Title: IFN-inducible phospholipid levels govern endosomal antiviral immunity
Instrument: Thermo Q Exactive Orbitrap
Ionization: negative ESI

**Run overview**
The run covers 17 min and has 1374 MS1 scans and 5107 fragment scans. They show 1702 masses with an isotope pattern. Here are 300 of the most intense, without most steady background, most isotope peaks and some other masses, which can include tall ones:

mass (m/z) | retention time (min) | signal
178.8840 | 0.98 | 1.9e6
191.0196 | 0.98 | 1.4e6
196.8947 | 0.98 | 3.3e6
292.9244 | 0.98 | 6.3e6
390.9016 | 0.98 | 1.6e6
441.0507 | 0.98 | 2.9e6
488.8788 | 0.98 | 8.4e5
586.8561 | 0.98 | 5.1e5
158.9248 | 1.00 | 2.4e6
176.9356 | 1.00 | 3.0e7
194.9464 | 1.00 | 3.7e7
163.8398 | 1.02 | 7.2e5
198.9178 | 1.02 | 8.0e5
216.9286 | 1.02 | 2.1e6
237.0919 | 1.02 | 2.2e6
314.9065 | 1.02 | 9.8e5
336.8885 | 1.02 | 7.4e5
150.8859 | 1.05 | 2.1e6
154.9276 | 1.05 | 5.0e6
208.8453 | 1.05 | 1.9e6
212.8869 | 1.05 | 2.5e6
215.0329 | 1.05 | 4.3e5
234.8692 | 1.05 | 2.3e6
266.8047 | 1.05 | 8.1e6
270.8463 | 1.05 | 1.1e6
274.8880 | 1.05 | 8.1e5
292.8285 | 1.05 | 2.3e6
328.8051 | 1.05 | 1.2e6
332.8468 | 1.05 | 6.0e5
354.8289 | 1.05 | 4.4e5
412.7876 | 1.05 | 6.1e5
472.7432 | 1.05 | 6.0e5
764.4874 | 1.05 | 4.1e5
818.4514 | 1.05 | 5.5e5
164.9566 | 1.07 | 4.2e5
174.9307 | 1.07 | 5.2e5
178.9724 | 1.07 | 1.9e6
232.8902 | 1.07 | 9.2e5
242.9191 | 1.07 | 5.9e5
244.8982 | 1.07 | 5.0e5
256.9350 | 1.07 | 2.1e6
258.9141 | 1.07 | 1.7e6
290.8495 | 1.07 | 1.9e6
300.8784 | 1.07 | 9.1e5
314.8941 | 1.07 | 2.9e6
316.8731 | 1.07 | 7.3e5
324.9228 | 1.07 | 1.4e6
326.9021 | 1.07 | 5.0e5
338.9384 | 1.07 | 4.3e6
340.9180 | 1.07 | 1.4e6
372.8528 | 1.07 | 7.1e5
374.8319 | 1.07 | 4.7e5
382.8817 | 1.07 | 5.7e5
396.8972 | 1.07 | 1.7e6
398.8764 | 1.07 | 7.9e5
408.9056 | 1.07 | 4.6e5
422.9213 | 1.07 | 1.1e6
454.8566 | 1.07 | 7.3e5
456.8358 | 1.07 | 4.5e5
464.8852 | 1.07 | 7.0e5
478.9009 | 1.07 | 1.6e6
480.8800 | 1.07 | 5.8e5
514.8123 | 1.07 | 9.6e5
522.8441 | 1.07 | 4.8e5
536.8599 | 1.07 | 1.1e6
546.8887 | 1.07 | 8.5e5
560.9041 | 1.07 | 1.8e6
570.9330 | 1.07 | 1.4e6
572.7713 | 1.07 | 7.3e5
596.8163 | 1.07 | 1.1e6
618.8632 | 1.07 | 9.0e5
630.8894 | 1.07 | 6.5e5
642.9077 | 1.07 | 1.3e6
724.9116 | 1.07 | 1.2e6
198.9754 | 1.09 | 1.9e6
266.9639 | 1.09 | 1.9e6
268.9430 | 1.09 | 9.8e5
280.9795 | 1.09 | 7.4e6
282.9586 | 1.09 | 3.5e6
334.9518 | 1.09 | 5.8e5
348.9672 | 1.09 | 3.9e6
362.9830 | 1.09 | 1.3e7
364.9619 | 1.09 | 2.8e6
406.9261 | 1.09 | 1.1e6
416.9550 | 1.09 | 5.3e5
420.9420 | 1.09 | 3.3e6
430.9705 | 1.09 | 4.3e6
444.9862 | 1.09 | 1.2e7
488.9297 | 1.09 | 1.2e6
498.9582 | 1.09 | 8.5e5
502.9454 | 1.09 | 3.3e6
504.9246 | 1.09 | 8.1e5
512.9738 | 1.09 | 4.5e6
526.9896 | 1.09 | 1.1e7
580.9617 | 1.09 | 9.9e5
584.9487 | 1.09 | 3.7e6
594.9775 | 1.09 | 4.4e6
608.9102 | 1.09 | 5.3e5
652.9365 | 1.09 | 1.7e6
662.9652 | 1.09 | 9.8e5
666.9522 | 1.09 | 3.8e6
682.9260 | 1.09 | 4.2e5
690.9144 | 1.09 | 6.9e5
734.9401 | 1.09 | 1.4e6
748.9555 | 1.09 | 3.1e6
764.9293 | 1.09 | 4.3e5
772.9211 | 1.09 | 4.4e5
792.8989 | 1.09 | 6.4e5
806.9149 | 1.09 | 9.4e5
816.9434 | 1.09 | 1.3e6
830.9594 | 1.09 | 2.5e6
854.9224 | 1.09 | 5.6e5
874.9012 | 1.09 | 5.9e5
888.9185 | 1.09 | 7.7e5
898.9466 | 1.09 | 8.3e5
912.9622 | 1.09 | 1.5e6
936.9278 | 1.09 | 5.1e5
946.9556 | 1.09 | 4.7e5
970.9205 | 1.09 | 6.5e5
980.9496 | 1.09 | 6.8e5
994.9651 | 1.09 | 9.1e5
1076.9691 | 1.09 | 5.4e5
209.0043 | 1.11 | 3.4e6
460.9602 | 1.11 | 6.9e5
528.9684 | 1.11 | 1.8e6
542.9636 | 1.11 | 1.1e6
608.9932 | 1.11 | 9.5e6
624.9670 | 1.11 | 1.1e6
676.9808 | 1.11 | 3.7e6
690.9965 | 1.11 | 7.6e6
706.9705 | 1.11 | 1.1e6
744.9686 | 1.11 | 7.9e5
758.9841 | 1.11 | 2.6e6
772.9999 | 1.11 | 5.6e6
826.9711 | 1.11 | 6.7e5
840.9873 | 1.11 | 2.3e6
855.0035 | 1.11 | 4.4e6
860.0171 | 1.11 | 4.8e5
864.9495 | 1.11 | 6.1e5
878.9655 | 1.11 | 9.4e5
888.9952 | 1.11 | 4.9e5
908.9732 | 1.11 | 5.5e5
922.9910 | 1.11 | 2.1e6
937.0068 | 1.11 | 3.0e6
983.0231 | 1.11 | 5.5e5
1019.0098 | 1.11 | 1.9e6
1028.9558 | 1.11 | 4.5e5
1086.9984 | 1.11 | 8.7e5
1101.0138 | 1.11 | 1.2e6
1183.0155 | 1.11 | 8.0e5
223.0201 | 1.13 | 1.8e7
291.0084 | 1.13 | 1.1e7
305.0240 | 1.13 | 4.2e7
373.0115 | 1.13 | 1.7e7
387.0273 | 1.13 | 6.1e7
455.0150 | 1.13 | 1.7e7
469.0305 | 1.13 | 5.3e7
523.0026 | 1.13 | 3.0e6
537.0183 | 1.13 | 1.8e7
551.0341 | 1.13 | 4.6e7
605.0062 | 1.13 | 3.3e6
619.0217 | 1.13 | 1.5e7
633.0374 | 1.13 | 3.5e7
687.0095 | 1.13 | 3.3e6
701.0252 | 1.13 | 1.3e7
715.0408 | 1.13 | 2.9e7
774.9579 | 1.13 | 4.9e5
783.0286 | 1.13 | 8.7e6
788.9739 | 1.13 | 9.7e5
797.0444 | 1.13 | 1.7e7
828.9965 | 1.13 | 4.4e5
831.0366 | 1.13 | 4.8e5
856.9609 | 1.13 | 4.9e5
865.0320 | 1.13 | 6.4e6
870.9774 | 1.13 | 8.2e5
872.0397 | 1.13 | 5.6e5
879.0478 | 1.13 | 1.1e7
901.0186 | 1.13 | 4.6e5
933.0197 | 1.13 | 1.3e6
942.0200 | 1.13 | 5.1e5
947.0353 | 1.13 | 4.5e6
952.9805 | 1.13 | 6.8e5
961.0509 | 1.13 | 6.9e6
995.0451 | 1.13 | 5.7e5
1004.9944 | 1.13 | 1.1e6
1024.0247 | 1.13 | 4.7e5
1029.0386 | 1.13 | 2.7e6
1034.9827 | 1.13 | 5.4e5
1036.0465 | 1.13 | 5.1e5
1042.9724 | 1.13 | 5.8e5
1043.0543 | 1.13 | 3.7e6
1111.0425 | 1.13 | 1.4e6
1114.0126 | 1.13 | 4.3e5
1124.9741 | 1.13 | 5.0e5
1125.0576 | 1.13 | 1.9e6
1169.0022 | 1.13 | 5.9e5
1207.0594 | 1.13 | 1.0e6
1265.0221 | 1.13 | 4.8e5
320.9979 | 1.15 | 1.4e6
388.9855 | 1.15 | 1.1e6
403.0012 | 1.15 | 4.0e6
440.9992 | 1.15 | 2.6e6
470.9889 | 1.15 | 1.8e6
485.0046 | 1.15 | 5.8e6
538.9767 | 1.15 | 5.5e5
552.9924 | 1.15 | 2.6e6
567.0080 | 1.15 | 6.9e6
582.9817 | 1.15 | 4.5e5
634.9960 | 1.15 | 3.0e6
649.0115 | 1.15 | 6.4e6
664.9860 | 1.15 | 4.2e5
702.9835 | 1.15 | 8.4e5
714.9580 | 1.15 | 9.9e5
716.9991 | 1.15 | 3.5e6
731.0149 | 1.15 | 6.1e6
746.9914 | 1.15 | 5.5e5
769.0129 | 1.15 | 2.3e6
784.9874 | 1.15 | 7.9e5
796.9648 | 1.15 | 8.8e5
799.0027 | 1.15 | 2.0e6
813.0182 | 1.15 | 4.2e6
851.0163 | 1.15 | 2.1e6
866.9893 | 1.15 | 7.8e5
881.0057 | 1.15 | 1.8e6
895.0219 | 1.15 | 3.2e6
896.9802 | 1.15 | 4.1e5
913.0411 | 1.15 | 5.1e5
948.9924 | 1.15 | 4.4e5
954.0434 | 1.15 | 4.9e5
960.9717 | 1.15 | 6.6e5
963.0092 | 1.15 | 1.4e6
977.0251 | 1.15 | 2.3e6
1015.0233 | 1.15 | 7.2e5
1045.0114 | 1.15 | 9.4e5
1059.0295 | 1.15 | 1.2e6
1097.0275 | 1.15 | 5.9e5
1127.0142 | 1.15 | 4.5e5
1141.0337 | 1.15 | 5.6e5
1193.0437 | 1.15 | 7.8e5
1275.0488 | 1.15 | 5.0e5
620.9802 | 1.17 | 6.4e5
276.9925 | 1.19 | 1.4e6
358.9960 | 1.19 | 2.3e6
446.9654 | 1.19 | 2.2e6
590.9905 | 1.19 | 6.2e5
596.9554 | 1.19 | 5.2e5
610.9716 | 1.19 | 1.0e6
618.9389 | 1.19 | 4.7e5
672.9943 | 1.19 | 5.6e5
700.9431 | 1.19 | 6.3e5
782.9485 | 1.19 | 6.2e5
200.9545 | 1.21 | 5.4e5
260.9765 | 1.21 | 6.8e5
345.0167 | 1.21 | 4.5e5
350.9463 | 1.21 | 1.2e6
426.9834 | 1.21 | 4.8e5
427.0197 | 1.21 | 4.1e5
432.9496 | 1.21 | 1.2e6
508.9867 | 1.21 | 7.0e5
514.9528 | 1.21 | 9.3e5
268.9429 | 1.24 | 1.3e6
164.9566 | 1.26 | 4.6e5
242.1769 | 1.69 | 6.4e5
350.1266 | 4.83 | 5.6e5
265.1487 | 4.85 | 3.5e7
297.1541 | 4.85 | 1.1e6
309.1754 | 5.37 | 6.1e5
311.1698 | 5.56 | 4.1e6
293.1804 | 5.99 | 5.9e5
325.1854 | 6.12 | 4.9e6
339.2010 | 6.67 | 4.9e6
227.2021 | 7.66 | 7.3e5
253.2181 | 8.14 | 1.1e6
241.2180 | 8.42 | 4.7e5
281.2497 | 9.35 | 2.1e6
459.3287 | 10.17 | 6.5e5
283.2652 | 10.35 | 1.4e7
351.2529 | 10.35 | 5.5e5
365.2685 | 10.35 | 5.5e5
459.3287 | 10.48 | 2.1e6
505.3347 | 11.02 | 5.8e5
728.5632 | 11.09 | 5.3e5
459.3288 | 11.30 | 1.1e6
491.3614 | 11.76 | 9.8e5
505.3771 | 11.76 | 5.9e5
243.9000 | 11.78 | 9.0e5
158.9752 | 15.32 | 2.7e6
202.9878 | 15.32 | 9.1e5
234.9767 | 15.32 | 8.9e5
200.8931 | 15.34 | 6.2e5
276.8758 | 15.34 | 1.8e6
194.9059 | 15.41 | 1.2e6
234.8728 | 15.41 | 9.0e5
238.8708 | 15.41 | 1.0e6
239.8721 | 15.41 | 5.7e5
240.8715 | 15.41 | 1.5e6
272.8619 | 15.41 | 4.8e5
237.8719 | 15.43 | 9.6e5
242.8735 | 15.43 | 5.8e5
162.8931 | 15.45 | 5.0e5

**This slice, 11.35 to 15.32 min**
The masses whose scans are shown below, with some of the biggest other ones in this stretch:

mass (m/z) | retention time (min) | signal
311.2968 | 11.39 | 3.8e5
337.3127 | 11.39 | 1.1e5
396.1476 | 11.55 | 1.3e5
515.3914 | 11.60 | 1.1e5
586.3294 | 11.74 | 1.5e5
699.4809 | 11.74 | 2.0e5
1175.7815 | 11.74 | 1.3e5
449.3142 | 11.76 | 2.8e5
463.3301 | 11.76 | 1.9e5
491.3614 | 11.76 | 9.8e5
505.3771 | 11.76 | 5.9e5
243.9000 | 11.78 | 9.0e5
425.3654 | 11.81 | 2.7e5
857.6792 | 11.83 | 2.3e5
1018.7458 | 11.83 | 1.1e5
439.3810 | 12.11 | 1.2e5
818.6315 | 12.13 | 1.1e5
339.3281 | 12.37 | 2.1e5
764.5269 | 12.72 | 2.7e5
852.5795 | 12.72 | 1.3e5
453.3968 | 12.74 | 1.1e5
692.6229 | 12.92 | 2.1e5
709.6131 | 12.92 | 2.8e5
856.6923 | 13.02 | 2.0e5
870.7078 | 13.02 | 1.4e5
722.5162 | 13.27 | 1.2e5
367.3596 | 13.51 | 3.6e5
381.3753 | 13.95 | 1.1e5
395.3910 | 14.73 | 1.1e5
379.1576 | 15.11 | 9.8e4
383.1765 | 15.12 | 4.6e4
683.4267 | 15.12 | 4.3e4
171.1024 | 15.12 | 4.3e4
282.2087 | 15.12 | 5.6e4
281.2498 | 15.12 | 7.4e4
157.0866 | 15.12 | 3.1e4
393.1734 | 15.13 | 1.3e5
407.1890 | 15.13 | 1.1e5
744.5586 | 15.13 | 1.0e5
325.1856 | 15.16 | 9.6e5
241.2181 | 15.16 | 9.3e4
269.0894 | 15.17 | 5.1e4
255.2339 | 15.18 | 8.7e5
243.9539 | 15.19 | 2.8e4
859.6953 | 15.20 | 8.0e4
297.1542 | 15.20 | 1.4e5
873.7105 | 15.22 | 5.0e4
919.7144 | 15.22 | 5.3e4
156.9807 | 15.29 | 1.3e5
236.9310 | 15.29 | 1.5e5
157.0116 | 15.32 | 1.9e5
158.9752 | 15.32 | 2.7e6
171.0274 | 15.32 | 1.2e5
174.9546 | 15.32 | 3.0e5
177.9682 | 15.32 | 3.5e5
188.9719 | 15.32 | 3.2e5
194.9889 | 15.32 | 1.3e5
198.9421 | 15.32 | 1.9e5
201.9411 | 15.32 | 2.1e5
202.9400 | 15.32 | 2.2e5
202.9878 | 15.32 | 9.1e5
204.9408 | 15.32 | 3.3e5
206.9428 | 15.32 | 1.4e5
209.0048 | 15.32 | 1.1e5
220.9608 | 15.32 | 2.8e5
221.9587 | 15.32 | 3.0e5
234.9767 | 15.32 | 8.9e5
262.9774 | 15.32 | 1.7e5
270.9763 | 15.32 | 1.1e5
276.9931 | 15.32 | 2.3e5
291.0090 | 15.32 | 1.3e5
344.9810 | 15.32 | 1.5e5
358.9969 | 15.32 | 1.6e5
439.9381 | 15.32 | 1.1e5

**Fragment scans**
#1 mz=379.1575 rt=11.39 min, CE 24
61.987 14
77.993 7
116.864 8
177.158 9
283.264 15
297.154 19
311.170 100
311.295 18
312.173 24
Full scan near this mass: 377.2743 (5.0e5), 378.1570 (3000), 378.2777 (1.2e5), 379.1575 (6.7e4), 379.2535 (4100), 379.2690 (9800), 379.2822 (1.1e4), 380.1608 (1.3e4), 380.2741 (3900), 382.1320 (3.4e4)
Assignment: Tentative composition C18H28NaO5S-. Another ion of the same compound would help confirm this. Confidence 0.54.
Fragment ions:
  m/z 297.154 C16H25O3S- (C2H3NaO2 lost)

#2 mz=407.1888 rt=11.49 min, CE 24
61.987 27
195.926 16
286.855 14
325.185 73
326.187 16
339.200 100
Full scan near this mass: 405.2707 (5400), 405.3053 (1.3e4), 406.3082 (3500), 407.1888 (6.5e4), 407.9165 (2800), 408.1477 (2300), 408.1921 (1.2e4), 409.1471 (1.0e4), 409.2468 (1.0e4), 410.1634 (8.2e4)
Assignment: Tentative formulas, best first: C25H27O5-, score 0.25; C22H28FO6-, score 0.09.

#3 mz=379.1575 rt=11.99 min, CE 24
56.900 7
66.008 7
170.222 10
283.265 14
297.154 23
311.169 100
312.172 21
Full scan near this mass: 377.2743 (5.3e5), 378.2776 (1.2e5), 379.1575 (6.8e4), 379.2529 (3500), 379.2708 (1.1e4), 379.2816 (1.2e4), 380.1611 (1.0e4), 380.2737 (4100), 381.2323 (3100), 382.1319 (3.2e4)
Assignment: Tentative composition C18H28NaO5S-. Another ion of the same compound would help confirm this. Confidence 0.61.

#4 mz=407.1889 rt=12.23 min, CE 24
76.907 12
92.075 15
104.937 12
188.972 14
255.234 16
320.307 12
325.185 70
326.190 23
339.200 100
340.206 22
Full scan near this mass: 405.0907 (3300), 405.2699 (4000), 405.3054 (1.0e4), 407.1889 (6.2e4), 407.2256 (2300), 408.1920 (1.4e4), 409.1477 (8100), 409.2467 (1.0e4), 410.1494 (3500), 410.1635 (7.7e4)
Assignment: Tentative composition C20H32NaO5S-. Another ion of the same compound would help confirm this. Confidence 0.51.
Fragment ions:
  m/z 255.234 C16H31O2-

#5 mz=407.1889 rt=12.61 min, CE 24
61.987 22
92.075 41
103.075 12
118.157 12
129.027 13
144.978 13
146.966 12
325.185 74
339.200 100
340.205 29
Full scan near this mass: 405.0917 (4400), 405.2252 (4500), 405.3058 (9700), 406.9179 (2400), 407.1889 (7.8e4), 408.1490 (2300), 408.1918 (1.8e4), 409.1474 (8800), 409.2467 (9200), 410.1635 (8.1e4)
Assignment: Tentative composition C20H32NaO5S-. Another ion of the same compound would help confirm this. Confidence 0.56.

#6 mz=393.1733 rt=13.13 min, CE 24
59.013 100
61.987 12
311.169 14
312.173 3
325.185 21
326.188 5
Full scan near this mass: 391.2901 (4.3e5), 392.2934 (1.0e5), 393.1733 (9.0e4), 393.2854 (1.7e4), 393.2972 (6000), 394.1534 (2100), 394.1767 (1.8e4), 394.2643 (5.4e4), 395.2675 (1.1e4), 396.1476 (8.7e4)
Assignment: Tentative formulas, best first: C21H29O5S-, score 0.53; C21H26FO6-, score 0.25. Assuming C21H29O5S-: assigned product ions: 311.169 C17H27O3S-, 59.013 C2H3O2-.

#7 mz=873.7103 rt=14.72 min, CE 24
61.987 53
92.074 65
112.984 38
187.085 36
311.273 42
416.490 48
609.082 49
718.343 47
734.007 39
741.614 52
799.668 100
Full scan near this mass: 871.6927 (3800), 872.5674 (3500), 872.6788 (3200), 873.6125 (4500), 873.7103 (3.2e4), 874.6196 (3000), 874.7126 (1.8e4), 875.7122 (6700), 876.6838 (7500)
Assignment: Tentative composition C49H98N2O8P-. Much of the strong signal is not assigned to this ion.

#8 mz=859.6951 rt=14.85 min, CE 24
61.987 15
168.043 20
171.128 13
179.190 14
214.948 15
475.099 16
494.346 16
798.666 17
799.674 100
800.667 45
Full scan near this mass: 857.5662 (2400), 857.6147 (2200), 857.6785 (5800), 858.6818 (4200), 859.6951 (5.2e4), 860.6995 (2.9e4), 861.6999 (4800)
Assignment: Fragments are those of a sphingomyelin. Mass fits SM 42:1;O2, C47H95N2O6P, as [M+HCOO]-.
Fragment ions:
  m/z 168.043 C4H11NO4P-
  m/z 799.674 C46H92N2O6P- (C2H4O2 lost)

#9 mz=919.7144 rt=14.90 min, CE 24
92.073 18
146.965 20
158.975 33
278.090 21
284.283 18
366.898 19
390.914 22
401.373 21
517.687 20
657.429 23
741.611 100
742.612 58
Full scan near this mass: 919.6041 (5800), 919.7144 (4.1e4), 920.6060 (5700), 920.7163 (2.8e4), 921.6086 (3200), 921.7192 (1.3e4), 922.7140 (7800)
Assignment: Tentative composition C50H100N2O10P-. Another ion of the same compound would help confirm this. Confidence 0.70.
Fragment ions:
  m/z 92.073 C3H10NO2-
  m/z 401.373 C23H49N2O3-
  m/z 742.612 C43H85NO6P-

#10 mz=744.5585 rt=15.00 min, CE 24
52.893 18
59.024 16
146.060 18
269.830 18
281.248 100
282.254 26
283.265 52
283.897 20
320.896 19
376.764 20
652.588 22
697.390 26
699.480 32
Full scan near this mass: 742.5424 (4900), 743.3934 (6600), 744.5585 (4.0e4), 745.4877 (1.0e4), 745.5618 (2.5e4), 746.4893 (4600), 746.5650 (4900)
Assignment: Ion C41H79NO8P-, likely [M-H]- of C41H80NO8P; structure open.

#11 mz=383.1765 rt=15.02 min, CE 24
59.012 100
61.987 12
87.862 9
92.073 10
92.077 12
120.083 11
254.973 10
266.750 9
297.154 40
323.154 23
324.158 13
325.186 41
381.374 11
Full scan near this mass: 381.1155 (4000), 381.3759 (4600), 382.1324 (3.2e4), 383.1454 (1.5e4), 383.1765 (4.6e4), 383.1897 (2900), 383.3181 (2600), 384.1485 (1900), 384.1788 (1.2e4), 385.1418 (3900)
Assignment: Tentative formulas, best first: C25H23N2O2-, score 0.38. Losses from the precursor: C2H4O2 to 323.154.

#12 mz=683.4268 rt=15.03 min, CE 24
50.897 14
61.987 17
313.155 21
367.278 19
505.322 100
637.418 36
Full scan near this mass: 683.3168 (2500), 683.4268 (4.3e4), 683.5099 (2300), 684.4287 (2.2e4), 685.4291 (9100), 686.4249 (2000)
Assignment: Tentative formulas, best first: C39H59N2O8-, score 0.23. Losses from the precursor: CH2O2 to 637.418.

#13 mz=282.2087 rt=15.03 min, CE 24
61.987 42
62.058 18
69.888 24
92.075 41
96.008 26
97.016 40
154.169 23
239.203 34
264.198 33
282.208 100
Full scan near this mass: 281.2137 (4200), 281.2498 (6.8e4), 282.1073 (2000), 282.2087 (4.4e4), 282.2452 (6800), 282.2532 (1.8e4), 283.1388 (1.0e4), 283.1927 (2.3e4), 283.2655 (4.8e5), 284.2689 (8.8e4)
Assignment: Tentative composition C16H28NO3-.

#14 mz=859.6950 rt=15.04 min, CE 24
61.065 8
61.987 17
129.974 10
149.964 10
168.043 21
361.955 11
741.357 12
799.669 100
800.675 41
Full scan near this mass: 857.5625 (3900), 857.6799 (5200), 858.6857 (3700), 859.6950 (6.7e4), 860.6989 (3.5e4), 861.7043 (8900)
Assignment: sphingomyelin; SM 42:1;O2; C47H95N2O6P; [M+HCOO]-.
Fragment ions:
  m/z 61.065 C3H9O-
  m/z 168.043 C4H11NO4P-
  m/z 799.669 C46H92N2O6P- (C2H4O2 lost)

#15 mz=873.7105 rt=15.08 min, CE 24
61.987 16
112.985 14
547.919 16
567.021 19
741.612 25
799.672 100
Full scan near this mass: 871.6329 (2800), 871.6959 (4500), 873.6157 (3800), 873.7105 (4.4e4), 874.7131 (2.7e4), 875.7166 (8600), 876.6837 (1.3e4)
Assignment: Tentative composition C49H98N2O8P-. Confidence 0.55.
Fragment ions:
  m/z 799.672 C46H92N2O6P- (C3H6O2 lost)

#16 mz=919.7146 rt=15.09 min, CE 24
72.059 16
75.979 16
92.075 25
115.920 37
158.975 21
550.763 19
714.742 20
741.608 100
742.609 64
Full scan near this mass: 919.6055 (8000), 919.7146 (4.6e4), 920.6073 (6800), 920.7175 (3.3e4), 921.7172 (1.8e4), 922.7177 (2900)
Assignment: Tentative composition C50H100N2O10P-. Another ion of the same compound would help confirm this. Confidence 0.74.

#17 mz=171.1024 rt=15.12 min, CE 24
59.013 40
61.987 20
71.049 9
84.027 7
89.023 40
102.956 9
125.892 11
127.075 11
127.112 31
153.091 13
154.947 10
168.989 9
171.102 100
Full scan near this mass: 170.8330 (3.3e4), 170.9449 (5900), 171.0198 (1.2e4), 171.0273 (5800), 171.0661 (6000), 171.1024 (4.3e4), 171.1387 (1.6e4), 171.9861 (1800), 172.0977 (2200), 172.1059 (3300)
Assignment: Tentative composition C9H15O3-. A better scan would help confirm this. The spectrum may be mixed.

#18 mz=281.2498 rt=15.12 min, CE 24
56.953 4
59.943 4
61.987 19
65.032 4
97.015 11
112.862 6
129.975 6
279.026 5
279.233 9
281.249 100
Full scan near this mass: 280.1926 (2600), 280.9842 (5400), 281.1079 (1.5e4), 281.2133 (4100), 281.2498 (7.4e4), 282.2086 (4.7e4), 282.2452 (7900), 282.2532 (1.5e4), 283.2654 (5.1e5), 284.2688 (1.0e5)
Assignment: Tentative composition C18H33O2-. A better scan would help confirm this.

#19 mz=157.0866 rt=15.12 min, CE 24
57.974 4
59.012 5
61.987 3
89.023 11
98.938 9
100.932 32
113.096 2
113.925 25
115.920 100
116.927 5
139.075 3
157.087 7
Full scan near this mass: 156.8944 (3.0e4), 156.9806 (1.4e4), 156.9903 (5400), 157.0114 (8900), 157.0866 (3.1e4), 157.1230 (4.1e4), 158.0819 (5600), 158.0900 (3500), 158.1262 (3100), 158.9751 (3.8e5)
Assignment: No confident match or formula. The spectrum may be mixed.

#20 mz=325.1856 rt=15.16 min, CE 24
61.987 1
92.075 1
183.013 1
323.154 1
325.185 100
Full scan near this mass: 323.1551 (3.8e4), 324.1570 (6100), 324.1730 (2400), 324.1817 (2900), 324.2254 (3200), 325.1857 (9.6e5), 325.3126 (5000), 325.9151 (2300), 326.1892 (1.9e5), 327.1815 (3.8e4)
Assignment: The ion is C18H29O3S-.

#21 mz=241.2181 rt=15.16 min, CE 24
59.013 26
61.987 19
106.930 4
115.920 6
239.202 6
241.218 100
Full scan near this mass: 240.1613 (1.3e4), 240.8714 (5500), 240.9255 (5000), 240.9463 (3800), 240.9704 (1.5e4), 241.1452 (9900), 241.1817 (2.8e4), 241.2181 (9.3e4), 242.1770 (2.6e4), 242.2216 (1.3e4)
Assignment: Tentative composition C15H29O2-. May be an in-source fragment.

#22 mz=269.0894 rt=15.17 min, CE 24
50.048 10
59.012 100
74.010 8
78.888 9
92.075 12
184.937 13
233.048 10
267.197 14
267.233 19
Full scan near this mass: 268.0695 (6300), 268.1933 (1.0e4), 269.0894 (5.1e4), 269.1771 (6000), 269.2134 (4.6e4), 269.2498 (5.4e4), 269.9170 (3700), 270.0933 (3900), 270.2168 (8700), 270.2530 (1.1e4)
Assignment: Tentative formulas, best first: C9H17O9-, score 0.10. The spectrum may be mixed.

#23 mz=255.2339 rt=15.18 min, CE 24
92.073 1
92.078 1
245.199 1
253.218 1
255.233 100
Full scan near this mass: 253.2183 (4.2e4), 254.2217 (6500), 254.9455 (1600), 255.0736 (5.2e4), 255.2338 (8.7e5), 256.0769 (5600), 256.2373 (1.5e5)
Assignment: Tentative composition C16H31O2-.

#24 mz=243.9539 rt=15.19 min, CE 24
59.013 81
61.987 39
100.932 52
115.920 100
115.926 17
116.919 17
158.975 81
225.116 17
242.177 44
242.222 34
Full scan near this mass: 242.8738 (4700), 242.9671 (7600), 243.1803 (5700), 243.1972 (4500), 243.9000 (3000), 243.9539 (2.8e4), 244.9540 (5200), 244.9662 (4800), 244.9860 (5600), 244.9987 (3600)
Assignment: Likely inorganic or metal-containing ion. Confidence 0.80.

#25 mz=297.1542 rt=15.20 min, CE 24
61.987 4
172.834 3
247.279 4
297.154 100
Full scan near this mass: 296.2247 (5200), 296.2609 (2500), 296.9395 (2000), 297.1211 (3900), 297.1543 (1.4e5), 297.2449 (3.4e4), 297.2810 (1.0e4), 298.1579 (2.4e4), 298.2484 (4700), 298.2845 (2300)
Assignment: The ion is C16H25O3S-. A better scan would help confirm this.

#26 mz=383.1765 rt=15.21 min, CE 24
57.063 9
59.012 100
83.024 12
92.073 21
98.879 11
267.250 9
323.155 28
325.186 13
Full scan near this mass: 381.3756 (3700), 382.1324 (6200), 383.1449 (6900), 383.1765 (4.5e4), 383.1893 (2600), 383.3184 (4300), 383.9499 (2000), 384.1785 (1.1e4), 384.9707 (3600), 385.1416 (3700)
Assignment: Tentative formulas, best first: C25H23N2O2-, score 0.33. Losses from the precursor: C2H4O2 to 323.155.

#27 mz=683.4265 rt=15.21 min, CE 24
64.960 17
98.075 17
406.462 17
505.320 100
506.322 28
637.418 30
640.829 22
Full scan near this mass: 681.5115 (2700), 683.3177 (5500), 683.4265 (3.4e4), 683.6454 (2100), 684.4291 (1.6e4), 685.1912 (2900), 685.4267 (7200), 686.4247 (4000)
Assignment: Tentative formulas, best first: C39H59N2O8-, score 0.19. Losses from the precursor: CH2O2 to 637.418.

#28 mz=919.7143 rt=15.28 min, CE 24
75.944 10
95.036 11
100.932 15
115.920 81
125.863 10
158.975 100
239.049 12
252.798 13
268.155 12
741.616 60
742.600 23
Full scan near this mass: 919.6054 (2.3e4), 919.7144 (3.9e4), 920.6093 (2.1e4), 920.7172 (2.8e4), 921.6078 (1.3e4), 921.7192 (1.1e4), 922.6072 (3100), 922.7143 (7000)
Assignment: Tentative composition C50H100N2O10P-. Another ion of the same compound would help confirm this. Much of the strong signal is not assigned to this ion.

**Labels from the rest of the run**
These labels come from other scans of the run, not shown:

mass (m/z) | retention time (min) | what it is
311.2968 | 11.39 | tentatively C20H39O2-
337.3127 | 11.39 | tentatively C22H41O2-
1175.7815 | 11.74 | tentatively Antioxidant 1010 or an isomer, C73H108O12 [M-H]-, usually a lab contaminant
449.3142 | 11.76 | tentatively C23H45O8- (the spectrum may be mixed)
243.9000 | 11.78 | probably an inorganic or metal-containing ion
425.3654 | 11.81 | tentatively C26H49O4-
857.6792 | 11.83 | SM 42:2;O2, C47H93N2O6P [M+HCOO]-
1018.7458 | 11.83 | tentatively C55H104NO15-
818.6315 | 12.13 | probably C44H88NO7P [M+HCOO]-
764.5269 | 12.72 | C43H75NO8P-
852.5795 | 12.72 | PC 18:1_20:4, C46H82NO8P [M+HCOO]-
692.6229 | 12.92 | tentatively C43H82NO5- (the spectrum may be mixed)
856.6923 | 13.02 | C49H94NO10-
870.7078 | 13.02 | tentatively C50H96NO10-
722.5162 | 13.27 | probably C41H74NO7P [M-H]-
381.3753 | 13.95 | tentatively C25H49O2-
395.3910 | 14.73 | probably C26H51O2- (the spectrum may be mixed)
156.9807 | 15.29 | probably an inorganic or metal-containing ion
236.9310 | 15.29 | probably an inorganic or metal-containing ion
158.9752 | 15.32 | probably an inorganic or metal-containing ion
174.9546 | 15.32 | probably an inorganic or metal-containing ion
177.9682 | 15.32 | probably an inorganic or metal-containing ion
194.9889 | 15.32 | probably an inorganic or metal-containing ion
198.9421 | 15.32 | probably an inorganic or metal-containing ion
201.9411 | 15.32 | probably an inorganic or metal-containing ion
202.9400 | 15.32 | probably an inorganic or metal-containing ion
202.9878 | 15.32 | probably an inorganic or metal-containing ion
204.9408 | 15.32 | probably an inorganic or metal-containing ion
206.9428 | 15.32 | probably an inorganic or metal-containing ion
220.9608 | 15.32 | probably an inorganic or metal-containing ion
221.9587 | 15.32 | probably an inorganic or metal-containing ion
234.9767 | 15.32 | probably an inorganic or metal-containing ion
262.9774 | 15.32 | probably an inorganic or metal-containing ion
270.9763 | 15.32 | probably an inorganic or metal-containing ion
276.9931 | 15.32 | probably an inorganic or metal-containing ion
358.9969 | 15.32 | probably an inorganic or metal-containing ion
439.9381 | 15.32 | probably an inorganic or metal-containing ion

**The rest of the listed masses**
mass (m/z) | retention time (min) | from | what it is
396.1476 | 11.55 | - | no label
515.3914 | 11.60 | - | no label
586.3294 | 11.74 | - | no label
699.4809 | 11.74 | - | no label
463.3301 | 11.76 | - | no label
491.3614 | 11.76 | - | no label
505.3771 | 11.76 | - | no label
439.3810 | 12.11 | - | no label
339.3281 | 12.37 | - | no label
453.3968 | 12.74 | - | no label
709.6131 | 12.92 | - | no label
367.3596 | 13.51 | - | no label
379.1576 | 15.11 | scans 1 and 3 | tentatively C18H28NaO5S-
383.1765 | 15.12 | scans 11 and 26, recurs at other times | no label (perhaps background, or a peak's tail)
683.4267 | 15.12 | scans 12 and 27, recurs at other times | no label (perhaps background, or a peak's tail)
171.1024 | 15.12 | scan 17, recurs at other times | tentatively C9H15O3- (the spectrum may be mixed) (perhaps background, or a peak's tail)
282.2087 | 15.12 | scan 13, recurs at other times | tentatively C16H28NO3- (perhaps background, or a peak's tail)
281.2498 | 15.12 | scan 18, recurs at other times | tentatively C18H33O2- (perhaps background, or a peak's tail)
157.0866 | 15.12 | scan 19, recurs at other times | no label (perhaps background, or a peak's tail)
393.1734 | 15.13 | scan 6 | no label
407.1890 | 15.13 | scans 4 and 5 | tentatively C20H32NaO5S-
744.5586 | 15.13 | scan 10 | probably C41H80NO8P [M-H]-
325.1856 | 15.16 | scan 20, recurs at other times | probably C18H29O3S- (perhaps background, or a peak's tail)
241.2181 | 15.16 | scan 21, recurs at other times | tentatively C15H29O2- (perhaps background, or a peak's tail)
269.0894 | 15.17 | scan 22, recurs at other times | no label (perhaps background, or a peak's tail)
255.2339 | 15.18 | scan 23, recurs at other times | tentatively C16H31O2- (perhaps background, or a peak's tail)
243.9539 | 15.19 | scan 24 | probably an inorganic or metal-containing ion
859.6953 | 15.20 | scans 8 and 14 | SM 42:1;O2, C47H95N2O6P [M+HCOO]-
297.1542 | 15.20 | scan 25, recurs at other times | probably C16H25O3S- (perhaps background, or a peak's tail)
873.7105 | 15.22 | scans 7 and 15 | tentatively C49H98N2O8P- (the spectrum may be mixed)
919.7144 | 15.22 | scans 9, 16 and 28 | tentatively C50H100N2O10P-
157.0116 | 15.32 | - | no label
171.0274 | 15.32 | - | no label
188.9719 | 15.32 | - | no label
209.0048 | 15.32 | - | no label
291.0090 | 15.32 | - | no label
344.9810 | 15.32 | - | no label